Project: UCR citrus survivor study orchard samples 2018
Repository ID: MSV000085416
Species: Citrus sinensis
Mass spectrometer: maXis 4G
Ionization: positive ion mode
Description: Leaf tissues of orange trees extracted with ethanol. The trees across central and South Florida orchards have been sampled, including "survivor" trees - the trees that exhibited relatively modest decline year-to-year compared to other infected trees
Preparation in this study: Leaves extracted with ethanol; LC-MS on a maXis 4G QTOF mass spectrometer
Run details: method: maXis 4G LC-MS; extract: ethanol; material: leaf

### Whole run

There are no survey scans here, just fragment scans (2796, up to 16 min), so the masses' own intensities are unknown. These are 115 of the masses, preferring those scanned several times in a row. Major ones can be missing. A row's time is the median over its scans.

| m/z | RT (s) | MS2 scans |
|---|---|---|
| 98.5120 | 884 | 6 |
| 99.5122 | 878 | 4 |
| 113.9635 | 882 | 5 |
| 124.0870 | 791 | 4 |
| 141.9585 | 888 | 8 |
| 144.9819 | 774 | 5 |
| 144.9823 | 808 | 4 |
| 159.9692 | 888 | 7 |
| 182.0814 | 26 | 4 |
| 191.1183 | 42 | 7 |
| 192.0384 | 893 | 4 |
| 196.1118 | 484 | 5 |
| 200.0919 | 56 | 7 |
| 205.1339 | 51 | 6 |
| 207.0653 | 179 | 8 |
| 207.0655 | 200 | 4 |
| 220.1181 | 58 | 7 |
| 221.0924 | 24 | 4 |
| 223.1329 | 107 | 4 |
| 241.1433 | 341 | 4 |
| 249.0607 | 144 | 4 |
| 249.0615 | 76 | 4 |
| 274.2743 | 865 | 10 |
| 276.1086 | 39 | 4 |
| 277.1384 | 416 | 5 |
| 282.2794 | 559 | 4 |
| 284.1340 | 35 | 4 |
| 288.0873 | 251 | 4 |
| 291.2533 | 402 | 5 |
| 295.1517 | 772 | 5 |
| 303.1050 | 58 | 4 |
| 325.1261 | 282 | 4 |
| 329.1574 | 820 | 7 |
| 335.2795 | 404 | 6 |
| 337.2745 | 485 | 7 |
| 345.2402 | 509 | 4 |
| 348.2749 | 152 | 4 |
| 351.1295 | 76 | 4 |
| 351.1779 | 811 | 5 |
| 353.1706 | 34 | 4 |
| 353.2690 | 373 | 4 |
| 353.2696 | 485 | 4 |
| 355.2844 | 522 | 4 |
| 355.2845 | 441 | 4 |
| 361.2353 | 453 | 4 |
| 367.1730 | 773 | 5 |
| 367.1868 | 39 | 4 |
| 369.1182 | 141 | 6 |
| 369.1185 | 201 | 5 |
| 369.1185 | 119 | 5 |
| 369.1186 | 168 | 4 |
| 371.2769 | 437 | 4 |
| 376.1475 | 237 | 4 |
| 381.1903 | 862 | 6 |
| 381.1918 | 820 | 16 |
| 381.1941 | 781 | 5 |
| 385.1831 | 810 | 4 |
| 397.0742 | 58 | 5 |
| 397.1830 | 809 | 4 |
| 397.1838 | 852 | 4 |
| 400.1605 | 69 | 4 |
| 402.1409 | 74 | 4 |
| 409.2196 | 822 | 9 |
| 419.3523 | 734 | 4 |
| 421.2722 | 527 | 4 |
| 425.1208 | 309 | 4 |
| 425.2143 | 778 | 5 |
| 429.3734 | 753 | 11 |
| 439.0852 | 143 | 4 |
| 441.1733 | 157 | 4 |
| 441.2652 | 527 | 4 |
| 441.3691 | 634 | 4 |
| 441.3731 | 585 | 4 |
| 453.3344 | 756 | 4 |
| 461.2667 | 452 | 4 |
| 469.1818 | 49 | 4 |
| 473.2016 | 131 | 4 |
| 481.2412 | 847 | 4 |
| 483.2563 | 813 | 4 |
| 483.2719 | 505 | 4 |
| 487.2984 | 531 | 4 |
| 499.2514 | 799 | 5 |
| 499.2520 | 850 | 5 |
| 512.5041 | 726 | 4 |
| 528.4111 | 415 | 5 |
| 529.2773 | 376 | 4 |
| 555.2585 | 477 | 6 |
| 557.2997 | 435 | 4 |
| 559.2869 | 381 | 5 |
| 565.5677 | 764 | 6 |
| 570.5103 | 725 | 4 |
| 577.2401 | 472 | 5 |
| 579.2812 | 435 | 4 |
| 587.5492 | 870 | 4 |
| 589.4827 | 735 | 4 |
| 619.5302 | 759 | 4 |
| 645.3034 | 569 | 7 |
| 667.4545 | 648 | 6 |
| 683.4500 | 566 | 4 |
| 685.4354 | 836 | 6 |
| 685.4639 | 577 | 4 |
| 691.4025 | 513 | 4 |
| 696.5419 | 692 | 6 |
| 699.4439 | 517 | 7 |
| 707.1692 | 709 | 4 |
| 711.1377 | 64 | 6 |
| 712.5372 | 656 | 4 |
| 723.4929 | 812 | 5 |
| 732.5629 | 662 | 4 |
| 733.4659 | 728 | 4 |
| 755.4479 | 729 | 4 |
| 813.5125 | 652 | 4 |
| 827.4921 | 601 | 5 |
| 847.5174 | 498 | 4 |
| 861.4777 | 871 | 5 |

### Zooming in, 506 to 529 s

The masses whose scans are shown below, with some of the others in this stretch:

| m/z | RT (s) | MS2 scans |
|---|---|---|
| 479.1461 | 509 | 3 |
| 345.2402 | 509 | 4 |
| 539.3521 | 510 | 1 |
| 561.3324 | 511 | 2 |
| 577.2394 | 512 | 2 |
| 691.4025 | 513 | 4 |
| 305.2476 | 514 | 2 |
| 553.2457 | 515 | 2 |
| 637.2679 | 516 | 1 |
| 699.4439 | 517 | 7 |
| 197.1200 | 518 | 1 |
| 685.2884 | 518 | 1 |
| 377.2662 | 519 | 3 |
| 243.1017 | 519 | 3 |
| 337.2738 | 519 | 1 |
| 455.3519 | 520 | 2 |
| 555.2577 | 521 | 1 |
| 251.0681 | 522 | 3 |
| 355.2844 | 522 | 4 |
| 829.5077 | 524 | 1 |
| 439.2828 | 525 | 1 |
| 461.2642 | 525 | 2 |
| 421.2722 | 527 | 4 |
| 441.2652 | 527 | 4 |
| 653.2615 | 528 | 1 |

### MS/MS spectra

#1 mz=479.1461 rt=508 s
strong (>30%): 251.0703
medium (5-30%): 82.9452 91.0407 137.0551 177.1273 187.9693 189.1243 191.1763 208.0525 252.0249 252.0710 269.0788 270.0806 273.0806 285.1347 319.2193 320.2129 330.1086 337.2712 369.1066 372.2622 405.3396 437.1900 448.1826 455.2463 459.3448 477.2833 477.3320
Best ion formula, uncertain: C28H24NaO6+. This scan alone may not settle the call. Confidence 0.78.
Peak assignments:
- 177.1273: C12H17O+
- 251.0703: C16H11O3+
- 269.0788: C14H14NaO4+

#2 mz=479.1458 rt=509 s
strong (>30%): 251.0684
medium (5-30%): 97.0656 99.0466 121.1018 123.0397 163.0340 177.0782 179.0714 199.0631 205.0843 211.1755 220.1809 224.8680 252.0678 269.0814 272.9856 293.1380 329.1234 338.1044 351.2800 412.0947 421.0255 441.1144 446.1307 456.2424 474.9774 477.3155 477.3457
Best ion formula, uncertain: C28H24NaO6+. This scan alone may not settle the call. Confidence 0.78.
Peak assignments:
- 97.0656: C6H9O+
- 121.1018: C9H13+
- 205.0843: C10H14NaO3+
- 251.0684: C14H12NaO3+
- 269.0814: C16H13O4+

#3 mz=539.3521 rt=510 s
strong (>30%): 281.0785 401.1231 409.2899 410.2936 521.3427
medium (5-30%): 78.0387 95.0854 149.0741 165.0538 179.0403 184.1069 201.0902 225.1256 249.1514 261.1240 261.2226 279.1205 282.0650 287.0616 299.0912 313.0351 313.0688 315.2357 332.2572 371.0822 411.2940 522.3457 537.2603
Best ion formula, uncertain: C29H51N2O5S+. Confidence 0.51.
Peak assignments:
- 95.0854: C7H11+
- 149.0741: C5H13N2OS+
- 165.0538: C9H9O3+
- 201.0902: C13H13O2+
- 225.1256: C8H21N2O3S+
- 249.1514: C12H25O3S+
- 261.1240: C14H17N2O3+
- 261.2226: C18H29O+
- 279.1205: C19H19S+
- 315.2357: C18H35O2S+
- 332.2572: C21H34NO2+
- 409.2899: C23H41N2O2S+
- 521.3427: C29H49N2O4S+ (loss of H2O)

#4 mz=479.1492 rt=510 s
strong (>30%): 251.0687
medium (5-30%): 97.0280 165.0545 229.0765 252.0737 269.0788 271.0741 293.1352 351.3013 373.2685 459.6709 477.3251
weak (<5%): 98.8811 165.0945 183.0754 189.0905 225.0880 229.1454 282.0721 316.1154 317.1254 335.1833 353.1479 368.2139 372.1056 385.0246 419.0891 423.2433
Best ion formula, uncertain: C28H24NaO6+. This scan alone may not settle the call. Confidence 0.77.
Peak assignments:
- 97.0280: C5H5O2+
- 165.0545: C9H9O3+
- 189.0905: C12H13O2+
- 225.0880: C13H14NaO2+
- 251.0687: C14H12NaO3+
- 269.0788: C14H14NaO4+
- 419.0891: C25H16NaO5+ (loss of C3H8O)

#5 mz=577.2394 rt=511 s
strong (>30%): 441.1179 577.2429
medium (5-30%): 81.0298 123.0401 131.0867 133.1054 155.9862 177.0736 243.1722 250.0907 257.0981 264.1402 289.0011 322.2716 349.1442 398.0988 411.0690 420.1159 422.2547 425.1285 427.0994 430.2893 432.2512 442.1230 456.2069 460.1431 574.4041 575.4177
Best ion formula, uncertain: C31H38NaO9+. This scan alone may not settle the call. Confidence 0.86.
Peak assignments:
- 243.1722: C15H24NaO+
- 257.0981: C10H18NaO6+
- 349.1442: C22H21O4+
- 420.1159: C22H21NaO7+•
- 427.0994: C20H20NaO9+
- 432.2512: C25H36O6+•
- 577.2429: C31H38NaO9+ (precursor)

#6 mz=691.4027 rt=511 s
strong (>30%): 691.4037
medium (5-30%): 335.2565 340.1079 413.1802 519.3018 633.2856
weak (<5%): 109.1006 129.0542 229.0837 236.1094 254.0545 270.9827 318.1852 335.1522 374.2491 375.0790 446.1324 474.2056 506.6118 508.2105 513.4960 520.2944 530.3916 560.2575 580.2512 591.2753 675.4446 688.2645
Best ion formula, uncertain: C36H60NaO11+. This scan alone may not settle the call.

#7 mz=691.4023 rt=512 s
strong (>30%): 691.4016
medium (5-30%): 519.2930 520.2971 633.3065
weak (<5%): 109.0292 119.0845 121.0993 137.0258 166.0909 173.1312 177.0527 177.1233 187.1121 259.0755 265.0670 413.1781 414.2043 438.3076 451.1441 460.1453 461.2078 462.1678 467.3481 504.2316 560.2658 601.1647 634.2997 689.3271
Best ion formula, uncertain: C36H60NaO11+. This scan alone may not settle the call.

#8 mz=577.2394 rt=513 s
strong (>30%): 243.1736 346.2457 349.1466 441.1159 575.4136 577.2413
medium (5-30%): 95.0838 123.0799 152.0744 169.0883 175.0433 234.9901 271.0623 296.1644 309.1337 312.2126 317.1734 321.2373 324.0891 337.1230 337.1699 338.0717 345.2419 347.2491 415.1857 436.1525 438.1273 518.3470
Best ion formula, uncertain: C31H38NaO9+. This scan alone may not settle the call.

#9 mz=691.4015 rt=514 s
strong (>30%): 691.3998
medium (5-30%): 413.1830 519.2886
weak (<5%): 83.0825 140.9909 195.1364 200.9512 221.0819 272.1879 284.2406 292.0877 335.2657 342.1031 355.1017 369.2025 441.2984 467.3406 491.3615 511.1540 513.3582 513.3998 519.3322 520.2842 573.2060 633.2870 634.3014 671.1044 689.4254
Best ion formula, uncertain: C36H60NaO11+. This scan alone may not settle the call.

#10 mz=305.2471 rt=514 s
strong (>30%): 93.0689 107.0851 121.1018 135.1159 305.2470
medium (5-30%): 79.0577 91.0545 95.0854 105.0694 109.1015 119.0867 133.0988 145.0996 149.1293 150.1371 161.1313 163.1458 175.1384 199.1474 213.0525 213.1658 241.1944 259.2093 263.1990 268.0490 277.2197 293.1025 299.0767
Ion formula C20H33O2+; adduct and structure open.

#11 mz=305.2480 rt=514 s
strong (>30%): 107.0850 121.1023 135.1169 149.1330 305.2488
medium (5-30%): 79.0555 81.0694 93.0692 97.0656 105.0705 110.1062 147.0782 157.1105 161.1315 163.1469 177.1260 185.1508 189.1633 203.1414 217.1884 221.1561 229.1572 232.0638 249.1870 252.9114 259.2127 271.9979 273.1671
Ion formula C20H33O2+; adduct and structure open.

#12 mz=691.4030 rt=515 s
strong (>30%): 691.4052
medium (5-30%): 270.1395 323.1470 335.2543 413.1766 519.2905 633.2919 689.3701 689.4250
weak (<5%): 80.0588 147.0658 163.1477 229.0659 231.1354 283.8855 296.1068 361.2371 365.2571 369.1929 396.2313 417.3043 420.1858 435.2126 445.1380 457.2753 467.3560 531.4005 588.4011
Best ion formula, uncertain: C36H60NaO11+. This scan alone may not settle the call. Confidence 0.82.
Peak assignments:
- 147.0658: C6H11O4+
- 163.1477: C12H19+
- 229.0659: C17H9O+
- 231.1354: C13H20NaO2+
- 270.1395: C21H18+•
- 323.1470: C15H24NaO6+
- 335.2543: C19H36NaO3+
- 361.2371: C22H33O4+
- 413.1766: C18H30NaO9+
- 457.2753: C22H42NaO8+
- 467.3560: C24H51O8+
- 519.2905: C27H44NaO8+
- 531.4005: C31H56NaO5+
- 691.4052: C36H60NaO11+ (precursor)

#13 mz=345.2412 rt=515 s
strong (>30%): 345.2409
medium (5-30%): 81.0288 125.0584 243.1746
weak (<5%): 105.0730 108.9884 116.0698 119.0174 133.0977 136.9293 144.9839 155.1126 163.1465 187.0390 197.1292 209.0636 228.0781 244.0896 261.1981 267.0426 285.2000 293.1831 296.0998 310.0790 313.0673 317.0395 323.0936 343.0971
Best ion formula, uncertain: C20H34NaO3+. This scan alone may not settle the call.

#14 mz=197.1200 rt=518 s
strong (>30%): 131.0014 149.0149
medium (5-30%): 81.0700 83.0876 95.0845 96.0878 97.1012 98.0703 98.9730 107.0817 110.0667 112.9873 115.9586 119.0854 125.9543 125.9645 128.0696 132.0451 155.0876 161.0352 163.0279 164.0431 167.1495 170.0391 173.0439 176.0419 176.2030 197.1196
No confident formula. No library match.

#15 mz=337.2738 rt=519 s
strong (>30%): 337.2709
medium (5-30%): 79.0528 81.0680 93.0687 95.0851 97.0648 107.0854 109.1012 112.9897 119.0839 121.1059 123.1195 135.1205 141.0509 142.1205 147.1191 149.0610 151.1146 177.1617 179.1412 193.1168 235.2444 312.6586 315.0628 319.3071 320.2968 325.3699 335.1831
By mass alone: 109.1012 C8H13+, 107.0854 C8H11+, 97.0648 C6H9O+, 95.0851 C7H11+. No confident formula. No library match.

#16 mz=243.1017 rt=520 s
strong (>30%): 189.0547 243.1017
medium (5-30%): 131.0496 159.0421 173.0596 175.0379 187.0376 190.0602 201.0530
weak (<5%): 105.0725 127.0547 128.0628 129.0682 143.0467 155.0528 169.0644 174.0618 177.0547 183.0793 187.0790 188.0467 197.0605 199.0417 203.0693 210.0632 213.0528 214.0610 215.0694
Ion formula C15H15O3+; adduct and structure open. This scan alone may not settle the call. Confidence 0.97.
Peak assignments:
- 127.0547: C10H7+
- 128.0628: C10H8+•
- 131.0496: C9H7O+
- 169.0644: C12H9O+ (loss of C3H6O2)
- 173.0596: C11H9O2+ (loss of C4H6O)
- 177.0547: C10H9O3+ (loss of C5H6)
- 189.0547: C11H9O3+ (loss of C4H6)
- 197.0605: C13H9O2+ (loss of C2H6O)
- 203.0693: C12H11O3+ (loss of C3H4)
- 215.0694: C13H11O3+ (loss of C2H4)
- 243.1017: C15H15O3+ (precursor)
Chance of each structure for C15H16O4 [M+H-H2O]+:
- Auraptenol, C=C(C)C(O)Cc1c(OC)ccc2ccc(=O)oc12 (0.18)
- Micromarin F, COc1ccc2ccc(=O)oc2c1CC=C(C)CO (0.08)
- Isomeranzin, COc1ccc2ccc(=O)oc2c1CC(=O)C(C)C (0.03)
- something else (0.71)

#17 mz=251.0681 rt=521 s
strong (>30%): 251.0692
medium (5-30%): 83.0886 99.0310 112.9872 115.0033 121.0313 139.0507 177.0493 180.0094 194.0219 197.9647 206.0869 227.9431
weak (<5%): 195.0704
Best ion formula, uncertain: C14H12NaO3+. This scan alone may not settle the call.

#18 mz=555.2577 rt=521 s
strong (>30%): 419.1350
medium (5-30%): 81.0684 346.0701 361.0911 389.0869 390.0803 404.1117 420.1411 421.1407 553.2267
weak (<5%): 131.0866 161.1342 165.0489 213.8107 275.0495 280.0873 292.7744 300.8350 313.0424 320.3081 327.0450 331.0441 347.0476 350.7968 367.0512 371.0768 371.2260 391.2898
Best ion formula, uncertain: C29H40NaO9+. Confidence 0.82.
Peak assignments:
- 419.1350: C21H23O9+

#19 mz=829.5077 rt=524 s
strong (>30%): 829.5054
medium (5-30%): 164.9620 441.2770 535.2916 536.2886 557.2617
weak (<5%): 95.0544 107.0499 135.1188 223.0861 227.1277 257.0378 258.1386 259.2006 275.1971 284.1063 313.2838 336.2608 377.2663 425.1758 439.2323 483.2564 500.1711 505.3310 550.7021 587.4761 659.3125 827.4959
Best ion formula, uncertain: C45H74NaO12+.

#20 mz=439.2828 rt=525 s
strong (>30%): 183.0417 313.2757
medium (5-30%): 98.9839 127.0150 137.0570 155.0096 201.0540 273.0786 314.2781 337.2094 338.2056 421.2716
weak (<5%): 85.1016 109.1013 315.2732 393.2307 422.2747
Best ion formula, uncertain: C21H44O7P+. Another ion of the same compound would help confirm this. Confidence 0.73.
Peak assignments:
- 98.9839: H4O4P+
- 127.0150: C2H8O4P+
- 155.0096: C3H8O5P+
- 183.0417: C5H12O5P+
- 421.2716: C21H42O6P+ (loss of H2O)

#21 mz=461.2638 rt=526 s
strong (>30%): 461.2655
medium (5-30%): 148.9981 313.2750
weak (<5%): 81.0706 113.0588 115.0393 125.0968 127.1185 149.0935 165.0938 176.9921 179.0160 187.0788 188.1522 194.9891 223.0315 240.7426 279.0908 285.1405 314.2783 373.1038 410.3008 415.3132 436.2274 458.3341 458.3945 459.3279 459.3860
Best ion formula, uncertain: C21H43NaO7P+.

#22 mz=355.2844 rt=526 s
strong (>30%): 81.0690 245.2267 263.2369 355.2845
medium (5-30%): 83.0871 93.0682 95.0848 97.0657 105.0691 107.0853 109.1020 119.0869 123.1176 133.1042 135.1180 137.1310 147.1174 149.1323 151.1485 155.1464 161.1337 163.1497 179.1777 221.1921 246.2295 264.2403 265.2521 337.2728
C21H38O4, [M+H]+: MG 18:2 or an isomer (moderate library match). Belongs to monoacylglycerol.
Peak assignments:
- 81.0690: C6H9+
- 95.0848: C7H11+
- 97.0657: C6H9O+
- 105.0691: C8H9+
- 107.0853: C8H11+
- 109.1020: C8H13+
- 123.1176: C9H15+
- 147.1174: C11H15+
- 149.1323: C11H17+
- 151.1485: C11H19+
- 245.2267: C18H29+
- 263.2369: C18H31O+ (loss of C3H8O3)
- 265.2521: C18H33O+ (loss of C3H6O3)
- 337.2728: C21H37O3+ (loss of H2O)
- 355.2845: C21H39O4+ (precursor)

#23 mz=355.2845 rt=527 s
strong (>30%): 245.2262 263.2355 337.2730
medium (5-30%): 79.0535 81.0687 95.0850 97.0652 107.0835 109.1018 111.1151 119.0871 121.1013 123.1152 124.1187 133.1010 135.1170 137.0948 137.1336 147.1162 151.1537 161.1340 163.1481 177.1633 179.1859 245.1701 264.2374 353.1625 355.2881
Tentative: MG 18:2 (C21H38O4, [M+H]+).
Peak assignments:
- 79.0535: C6H7+
- 95.0850: C7H11+
- 97.0652: C6H9O+
- 109.1018: C8H13+
- 121.1013: C9H13+
- 133.1010: C10H13+
- 135.1170: C10H15+
- 147.1162: C11H15+
- 163.1481: C12H19+
- 177.1633: C13H21+
- 245.2262: C18H29+
- 263.2355: C18H31O+ (loss of C3H8O3)
- 337.2730: C21H37O3+ (loss of H2O)
- 355.2881: C21H39O4+ (precursor)

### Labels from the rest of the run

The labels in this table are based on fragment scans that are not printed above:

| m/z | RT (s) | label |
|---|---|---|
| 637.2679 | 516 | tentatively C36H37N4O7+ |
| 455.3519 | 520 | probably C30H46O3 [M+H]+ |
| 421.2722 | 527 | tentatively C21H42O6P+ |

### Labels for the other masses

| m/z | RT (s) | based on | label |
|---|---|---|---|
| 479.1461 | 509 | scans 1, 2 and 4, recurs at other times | tentatively C28H24NaO6+ (perhaps background, or a peak's tail) |
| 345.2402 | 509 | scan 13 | tentatively C20H34NaO3+ |
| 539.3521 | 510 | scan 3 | tentatively C29H51N2O5S+ |
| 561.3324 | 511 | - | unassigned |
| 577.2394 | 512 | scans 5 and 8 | tentatively C31H38NaO9+ |
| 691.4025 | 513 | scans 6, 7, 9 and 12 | tentatively C36H60NaO11+ |
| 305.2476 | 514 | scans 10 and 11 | probably C20H33O2+ |
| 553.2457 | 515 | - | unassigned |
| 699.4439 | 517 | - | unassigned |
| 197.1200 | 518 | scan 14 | unassigned |
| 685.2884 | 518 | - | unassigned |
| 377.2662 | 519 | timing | probably [M+Na]+ of the molecule that gives 355.2844 (tentatively MG 18:2 or an isomer) |
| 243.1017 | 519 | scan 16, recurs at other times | probably C15H15O3+ (perhaps background, or a peak's tail) |
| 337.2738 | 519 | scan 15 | unassigned |
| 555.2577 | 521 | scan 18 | tentatively C29H40NaO9+ |
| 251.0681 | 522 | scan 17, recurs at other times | tentatively C14H12NaO3+ (perhaps background, or a peak's tail) |
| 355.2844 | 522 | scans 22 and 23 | tentatively MG 18:2 or an isomer, C21H38O4 [M+H]+ |
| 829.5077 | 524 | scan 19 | tentatively C45H74NaO12+ |
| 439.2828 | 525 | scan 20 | tentatively C21H44O7P+ |
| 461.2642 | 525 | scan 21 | tentatively C21H43NaO7P+ |
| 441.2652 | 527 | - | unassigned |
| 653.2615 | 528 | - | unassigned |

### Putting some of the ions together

- At 522 s, 2 masses probably come from one molecule, tentatively MG 18:2 or an isomer (C21H38O4): 355.2844 [M+H]+ and 377.2662 [M+Na]+.